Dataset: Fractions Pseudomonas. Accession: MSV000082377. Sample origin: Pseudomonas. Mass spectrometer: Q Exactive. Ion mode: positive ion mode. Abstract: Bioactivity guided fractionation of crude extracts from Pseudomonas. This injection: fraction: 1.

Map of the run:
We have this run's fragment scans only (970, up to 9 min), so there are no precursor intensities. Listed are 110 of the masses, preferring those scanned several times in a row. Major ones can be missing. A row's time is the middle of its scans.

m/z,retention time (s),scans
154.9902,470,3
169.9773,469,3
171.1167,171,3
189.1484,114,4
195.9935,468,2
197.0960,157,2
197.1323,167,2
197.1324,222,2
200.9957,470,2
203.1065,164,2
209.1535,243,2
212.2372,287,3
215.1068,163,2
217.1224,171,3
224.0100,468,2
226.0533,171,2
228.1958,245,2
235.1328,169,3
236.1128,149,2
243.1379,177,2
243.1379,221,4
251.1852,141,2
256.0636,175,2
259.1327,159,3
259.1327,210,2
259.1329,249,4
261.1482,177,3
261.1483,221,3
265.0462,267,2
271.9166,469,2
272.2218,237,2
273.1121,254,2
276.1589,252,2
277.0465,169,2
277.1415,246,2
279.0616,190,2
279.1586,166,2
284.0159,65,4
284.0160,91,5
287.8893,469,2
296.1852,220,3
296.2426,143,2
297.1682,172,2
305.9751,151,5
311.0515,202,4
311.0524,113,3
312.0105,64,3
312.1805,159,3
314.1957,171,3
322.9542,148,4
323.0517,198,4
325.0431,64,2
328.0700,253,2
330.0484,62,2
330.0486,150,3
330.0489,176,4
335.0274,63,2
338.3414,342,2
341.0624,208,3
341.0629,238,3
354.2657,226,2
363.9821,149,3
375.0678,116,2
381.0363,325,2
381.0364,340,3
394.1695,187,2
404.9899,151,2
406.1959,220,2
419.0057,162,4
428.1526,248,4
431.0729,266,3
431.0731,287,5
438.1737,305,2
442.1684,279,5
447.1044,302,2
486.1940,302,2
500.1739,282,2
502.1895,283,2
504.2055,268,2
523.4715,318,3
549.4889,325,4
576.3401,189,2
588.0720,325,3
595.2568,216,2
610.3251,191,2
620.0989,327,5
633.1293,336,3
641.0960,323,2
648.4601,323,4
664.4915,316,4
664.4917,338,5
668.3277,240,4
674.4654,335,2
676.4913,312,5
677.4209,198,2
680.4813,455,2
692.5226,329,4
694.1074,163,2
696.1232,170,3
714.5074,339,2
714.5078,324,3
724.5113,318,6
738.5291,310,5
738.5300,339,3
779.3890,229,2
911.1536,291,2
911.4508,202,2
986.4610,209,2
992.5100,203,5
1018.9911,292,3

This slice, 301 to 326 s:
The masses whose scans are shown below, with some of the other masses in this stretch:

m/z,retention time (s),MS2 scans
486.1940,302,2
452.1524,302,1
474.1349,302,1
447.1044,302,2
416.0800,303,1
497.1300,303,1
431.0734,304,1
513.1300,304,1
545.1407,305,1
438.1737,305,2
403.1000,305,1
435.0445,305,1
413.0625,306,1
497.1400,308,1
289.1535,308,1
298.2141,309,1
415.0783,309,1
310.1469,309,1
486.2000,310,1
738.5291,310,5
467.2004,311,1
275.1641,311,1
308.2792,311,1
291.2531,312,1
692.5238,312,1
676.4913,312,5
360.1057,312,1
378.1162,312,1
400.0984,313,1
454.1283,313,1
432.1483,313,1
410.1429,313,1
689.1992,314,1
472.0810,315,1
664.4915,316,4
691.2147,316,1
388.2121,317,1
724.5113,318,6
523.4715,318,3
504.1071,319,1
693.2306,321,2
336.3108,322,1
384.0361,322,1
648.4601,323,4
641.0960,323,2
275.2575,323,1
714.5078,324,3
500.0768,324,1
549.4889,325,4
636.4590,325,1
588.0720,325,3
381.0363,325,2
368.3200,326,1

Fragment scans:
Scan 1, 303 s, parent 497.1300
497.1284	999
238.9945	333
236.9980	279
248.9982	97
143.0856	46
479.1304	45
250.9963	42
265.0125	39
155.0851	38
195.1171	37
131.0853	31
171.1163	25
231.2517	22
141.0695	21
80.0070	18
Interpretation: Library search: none. Formula: undetermined. By mass alone: 171.1163 C13H15+, 155.0851 C12H11+, 143.0856 C11H11+, 141.0695 C11H9+, 131.0853 C10H11+.

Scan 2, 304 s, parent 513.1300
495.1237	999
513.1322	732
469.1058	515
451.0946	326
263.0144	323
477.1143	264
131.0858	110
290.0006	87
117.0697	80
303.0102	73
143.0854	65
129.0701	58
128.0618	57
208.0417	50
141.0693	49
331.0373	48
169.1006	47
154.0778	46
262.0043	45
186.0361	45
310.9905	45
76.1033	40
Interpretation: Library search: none. Formula: undetermined. By mass alone: 143.0854 C11H11+, 131.0858 C10H11+, 129.0701 C10H9+, 117.0697 C9H9+.

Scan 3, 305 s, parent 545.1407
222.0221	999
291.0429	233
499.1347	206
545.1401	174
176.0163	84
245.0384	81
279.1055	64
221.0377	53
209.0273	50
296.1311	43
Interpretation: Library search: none. Formula candidates: C26H29N2O7S2+ 0.51. The first would be C26H28N2O7S2 as [M+H]+. Assuming C26H29N2O7S2+: fragment formulas: 499.1347 C25H27N2O5S2+, 296.1311 C15H22NO3S+, 279.1055 C15H19O3S+, 222.0221 C10H8NO3S+, 209.0273 C10H9O3S+, 176.0163 C9H6NOS+. Precursor loses CH2O2 to 499.1347.

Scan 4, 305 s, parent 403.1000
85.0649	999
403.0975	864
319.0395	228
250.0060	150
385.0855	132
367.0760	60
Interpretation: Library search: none. Formula candidates: C15H19N2O11+ 0.23. By mass alone: 85.0649 C5H9O+.

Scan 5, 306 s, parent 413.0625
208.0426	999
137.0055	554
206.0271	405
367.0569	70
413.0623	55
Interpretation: Reads as iron adduct ion (FeC12H23NO11+).

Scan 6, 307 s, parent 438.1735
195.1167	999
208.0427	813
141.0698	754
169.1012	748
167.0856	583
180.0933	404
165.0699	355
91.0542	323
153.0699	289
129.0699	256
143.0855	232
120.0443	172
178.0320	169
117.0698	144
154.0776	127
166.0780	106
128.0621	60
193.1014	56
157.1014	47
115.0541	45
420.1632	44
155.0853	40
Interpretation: Ion formula C25H28NO4S+; adduct and structure open.
Peak formulas, by exact mass:
- 91.0542 C7H7+
- 115.0541 C9H7+
- 117.0698 C9H9+
- 120.0443 C7H6NO+
- 129.0699 C10H9+
- 141.0698 C11H9+
- 143.0855 C11H11+
- 153.0699 C12H9+
- 154.0776 C12H10+•
- 155.0853 C12H11+
- 157.1014 C12H13+
- 165.0699 C13H9+
- 166.0780 C13H10+•
- 167.0856 C13H11+
- 169.1012 C13H13+
- 178.0320 C9H8NOS+
- 180.0933 C14H12+•
- 193.1014 C15H13+
- 195.1167 C15H15+
- 208.0427 C10H10NO2S+
- 420.1632 C25H26NO3S+ (H2O lost)

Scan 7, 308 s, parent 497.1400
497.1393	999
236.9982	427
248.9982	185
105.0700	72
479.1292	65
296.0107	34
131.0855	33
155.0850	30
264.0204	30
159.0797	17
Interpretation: Formula only (level 4): C21H24N2O12, [M+H]+.
Peak formulas, by exact mass:
- 105.0700 C8H9+
- 131.0855 C10H11+
- 155.0850 C12H11+
- 159.0797 C11H11O+
- 236.9982 C5H5N2O9+
- 248.9982 C6H5N2O9+
- 479.1292 C21H23N2O11+ (H2O lost)
- 497.1393 precursor

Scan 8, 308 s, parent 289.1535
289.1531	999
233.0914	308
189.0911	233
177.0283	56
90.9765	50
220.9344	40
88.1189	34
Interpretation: [M+Na]+ of C12H27O4P; a weak lead is Triisobutyl phosphate, CC(C)COP(=O)(OCC(C)C)OCC(C)C or something close to it. Likely class: Organic phosphoric acids and derivatives.
Peak formulas, by exact mass:
- 177.0283 C4H11NaO4P+
- 233.0914 C8H19NaO4P+ (C4H8 lost)
- 289.1531 precursor
Chance of each structure for C12H27O4P [M+Na]+:
- Triisobutyl phosphate, CC(C)COP(=O)(OCC(C)C)OCC(C)C: 18%
- Tributyl phosphate, CCCCOP(=O)(OCCCC)OCCCC: 14%
- other: 68%

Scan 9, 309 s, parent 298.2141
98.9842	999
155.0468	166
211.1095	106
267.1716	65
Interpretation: Ion formula C13H33NO4P+; adduct and structure open. Likely class: Organic phosphoric acids and derivatives.
Peak formulas, by exact mass:
- 98.9842 H4O4P+
- 155.0468 C4H12O4P+
- 211.1095 C8H20O4P+ (C5H13N lost)
- 267.1716 C12H28O4P+ (CH5N lost)

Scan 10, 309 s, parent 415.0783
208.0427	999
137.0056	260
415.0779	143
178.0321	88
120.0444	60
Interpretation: Best ion formula, uncertain: C20H19N2O4S2+.
Peak formulas, by exact mass:
- 120.0444 C7H6NO+
- 137.0056 C7H5OS+
- 178.0321 C9H8NOS+
- 208.0427 C10H10NO2S+
- 415.0779 precursor

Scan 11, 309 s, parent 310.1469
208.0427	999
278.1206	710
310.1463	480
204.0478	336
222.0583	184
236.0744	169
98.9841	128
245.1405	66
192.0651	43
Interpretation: Best ion formula, uncertain: C16H24NO3S+.
Peak formulas, by exact mass:
- 192.0651 C10H10NO3+
- 208.0427 C10H10NO2S+
- 222.0583 C11H12NO2S+ (C5H12O lost)
- 236.0744 C12H14NO2S+ (C4H10O lost)
- 278.1206 C15H20NO2S+ (CH4O lost)
- 310.1463 precursor

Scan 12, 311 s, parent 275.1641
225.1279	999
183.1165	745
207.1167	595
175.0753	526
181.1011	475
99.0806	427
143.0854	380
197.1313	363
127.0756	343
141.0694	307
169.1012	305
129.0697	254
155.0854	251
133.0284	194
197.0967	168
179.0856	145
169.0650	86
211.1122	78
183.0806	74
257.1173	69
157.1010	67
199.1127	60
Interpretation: Ion formula C17H23O3+; adduct and structure open.
Peak formulas, by exact mass:
- 99.0806 C6H11O+
- 127.0756 C7H11O2+
- 129.0697 C10H9+
- 133.0284 C8H5O2+
- 141.0694 C11H9+
- 143.0854 C11H11+
- 155.0854 C12H11+
- 157.1010 C12H13+
- 169.1012 C13H13+
- 175.0753 C11H11O2+
- 179.0856 C14H11+
- 181.1011 C14H13+
- 183.1165 C14H15+ (C3H8O3 lost)
- 197.0967 C14H13O+
- 207.1167 C16H15+
- 211.1122 C15H15O+
- 225.1279 C16H17O+

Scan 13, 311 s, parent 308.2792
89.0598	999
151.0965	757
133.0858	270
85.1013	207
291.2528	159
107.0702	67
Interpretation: [M+NH4]+ of C16H34O4; a weak lead is 2-[2-(2-decoxyethoxy)ethoxy]ethanol, CCCCCCCCCCOCCOCCOCCO or something close to it. Likely class: Organooxygen compounds.
Peak formulas, by exact mass:
- 85.1013 C6H13+
- 107.0702 C4H11O3+
- 151.0965 C6H15O4+
- 291.2528 C16H35O4+ (NH3 lost)

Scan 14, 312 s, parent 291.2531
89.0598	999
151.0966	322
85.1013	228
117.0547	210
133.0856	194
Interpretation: Elutes with scan 13, and the two masses fit one molecule, C16H34O4, as [M+NH4]+ there and [M+H]+ here. That would make the ion C16H35O4+.
Peak formulas, by exact mass:
- 85.1013 C6H13+
- 117.0547 C5H9O3+
- 151.0966 C6H15O4+

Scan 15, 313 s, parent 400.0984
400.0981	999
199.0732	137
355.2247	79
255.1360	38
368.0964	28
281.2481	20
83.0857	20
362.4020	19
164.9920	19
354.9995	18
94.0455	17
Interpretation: Ion formula C22H19NNaO3S+; adduct and structure open. Another ion of the same compound would help confirm this.

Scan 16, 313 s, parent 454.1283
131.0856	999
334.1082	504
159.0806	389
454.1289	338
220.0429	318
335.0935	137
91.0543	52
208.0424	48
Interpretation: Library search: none. Formula candidates: C19H24N3O8S+ 0.56. The first would be C19H23N3O8S as [M+H]+. Assuming C19H24N3O8S+: assigned ions: 220.0429 C11H10NO2S+, 208.0424 C10H10NO2S+, 159.0806 C11H11O+, 131.0856 C10H11+, 91.0543 C7H7+.

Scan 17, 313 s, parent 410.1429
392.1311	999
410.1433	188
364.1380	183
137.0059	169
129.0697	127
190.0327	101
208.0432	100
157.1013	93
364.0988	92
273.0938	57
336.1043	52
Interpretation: Best ion formula, uncertain: C23H24NO4S+. A better scan would help confirm this.
Peak formulas, by exact mass:
- 129.0697 C10H9+
- 137.0059 C7H5OS+
- 157.1013 C12H13+
- 190.0327 C10H8NOS+
- 208.0432 C10H10NO2S+
- 273.0938 C16H17O2S+
- 336.1043 C20H18NO2S+ (C3H6O2 lost)
- 364.0988 C21H18NO3S+ (C2H6O lost)
- 364.1380 C22H22NO2S+ (CH2O2 lost)
- 392.1311 C23H22NO3S+ (H2O lost)
- 410.1433 precursor

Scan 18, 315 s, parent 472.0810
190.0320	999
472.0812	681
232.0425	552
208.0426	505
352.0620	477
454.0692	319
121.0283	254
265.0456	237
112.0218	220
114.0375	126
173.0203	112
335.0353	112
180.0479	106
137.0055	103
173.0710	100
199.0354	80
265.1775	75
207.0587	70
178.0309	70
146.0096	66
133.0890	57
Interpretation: Ion C20H13F3N7O2S+; neutral C20H12F3N7O2S, RDBE 17; structure open.
Peak formulas, by exact mass:
- 114.0375 C5H8NS+
- 121.0283 C7H5O2+
- 137.0055 C7H5OS+
- 173.0710 C10H9N2O+
- 190.0320 C10H8NOS+
- 454.0692 C20H11F3N7OS+ (H2O lost)
- 472.0812 precursor

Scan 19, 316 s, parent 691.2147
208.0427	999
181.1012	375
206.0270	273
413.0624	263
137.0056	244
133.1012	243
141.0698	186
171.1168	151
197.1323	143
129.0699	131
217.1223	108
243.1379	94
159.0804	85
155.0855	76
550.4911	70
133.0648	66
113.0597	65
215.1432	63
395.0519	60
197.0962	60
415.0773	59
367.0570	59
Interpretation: Precursor ion composition C25H44N2O16PS+; no structure assigned.
Peak formulas, by exact mass:
- 113.0597 C6H9O2+
- 129.0699 C10H9+
- 133.0648 C9H9O+
- 133.1012 C10H13+
- 137.0056 C7H5OS+
- 141.0698 C11H9+
- 155.0855 C12H11+
- 159.0804 C11H11O+
- 171.1168 C13H15+
- 197.1323 C15H17+
- 206.0270 C10H8NO2S+
- 208.0427 C10H10NO2S+
- 215.1432 C15H19O+
- 217.1223 C14H17O2+
- 243.1379 C16H19O2+
- 395.0519 C9H20N2O11PS+
- 413.0624 C9H22N2O12PS+
- 415.0773 C9H24N2O12PS+

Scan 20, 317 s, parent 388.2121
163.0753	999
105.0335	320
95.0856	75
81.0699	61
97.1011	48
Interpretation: Ion formula C22H30NO5+; adduct and structure open.
Peak formulas, by exact mass:
- 81.0699 C6H9+
- 95.0856 C7H11+
- 97.1011 C7H13+
- 105.0335 C7H5O+
- 163.0753 C10H11O2+

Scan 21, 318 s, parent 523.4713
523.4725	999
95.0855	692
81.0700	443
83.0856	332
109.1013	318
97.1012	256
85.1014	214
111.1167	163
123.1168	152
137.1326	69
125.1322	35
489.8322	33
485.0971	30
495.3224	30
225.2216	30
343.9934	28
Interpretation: Best ion formula, uncertain: C33H63O4+.
Peak formulas, by exact mass:
- 81.0700 C6H9+
- 83.0856 C6H11+
- 85.1014 C6H13+
- 95.0855 C7H11+
- 97.1012 C7H13+
- 109.1013 C8H13+
- 111.1167 C8H15+
- 123.1168 C9H15+
- 125.1322 C9H17+
- 137.1326 C10H17+
- 225.2216 C15H29O+
- 523.4725 precursor

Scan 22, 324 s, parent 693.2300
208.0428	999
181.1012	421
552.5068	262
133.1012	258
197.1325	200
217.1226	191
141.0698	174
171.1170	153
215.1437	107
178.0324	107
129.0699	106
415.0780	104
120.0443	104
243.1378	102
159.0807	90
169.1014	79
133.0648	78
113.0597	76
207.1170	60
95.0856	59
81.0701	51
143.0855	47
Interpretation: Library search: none. Formula: undetermined. By mass alone: 171.1170 C13H15+, 169.1014 C13H13+, 141.0698 C11H9+, 133.1012 C10H13+, 129.0699 C10H9+, 113.0597 C6H9O2+, 95.0856 C7H11+, 81.0701 C6H9+.

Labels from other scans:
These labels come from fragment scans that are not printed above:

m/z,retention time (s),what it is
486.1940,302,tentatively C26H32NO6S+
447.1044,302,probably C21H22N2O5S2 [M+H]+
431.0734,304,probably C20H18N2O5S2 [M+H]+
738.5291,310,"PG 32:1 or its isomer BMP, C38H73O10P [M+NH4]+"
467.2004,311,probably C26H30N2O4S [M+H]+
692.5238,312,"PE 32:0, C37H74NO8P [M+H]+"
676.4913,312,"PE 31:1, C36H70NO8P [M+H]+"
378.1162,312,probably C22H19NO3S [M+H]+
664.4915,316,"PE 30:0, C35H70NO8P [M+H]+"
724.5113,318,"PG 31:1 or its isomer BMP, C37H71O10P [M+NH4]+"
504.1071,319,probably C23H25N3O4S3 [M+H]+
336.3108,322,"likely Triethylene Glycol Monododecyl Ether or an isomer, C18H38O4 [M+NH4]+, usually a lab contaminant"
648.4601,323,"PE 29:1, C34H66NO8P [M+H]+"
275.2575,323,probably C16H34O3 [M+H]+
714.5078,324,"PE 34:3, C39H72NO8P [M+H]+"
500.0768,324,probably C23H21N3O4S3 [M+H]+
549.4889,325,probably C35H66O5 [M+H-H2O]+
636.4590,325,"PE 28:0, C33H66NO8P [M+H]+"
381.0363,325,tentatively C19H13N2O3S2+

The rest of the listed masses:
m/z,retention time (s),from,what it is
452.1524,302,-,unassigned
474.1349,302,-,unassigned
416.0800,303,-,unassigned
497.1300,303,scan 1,unassigned
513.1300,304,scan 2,unassigned
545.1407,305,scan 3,unassigned
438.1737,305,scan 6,C25H28NO4S+
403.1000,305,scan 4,unassigned
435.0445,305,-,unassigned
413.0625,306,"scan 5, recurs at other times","probably an iron adduct ion (perhaps background, or a peak's tail)"
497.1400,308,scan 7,probably C21H24N2O12 [M+H]+
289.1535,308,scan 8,"tentatively Triisobutyl phosphate or an isomer, C12H27O4P [M+Na]+, usually a lab contaminant"
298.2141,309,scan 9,C13H33NO4P+
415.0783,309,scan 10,tentatively C20H19N2O4S2+
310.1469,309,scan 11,tentatively C16H24NO3S+
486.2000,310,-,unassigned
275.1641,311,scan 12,C17H23O3+
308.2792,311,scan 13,"tentatively 2-[2-(2-decoxyethoxy)ethoxy]ethanol or an isomer, C16H34O4 [M+NH4]+, usually a lab contaminant"
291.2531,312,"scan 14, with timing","probably [M+H]+ of the molecule that gives 308.2792 (tentatively 2-[2-(2-decoxyethoxy)ethoxy]ethanol or an isomer), usually a lab contaminant"
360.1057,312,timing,probably [M+H-H2O]+ of the molecule that gives 378.1162 (C22H19NO3S)
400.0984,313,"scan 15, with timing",probably [M+Na]+ of the molecule that gives 378.1162 (C22H19NO3S)
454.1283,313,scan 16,unassigned
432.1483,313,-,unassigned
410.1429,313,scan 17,tentatively C23H24NO4S+
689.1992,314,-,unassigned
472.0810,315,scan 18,C20H13F3N7O2S+
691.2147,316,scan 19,C25H44N2O16PS+
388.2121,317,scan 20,C22H30NO5+
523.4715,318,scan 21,tentatively C33H63O4+
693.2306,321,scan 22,unassigned
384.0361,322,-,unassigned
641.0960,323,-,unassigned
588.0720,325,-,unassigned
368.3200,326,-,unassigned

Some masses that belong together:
- At 311 s, 2 masses probably come from one molecule, tentatively 2-[2-(2-decoxyethoxy)ethoxy]ethanol or an isomer (C16H34O4), usually a lab contaminant: 308.2792 [M+NH4]+ and 291.2531 [M+H]+.
- At 312 s, 3 masses probably come from one molecule, C22H19NO3S: 378.1162 [M+H]+, 400.0984 [M+Na]+ and 360.1057 [M+H-H2O]+.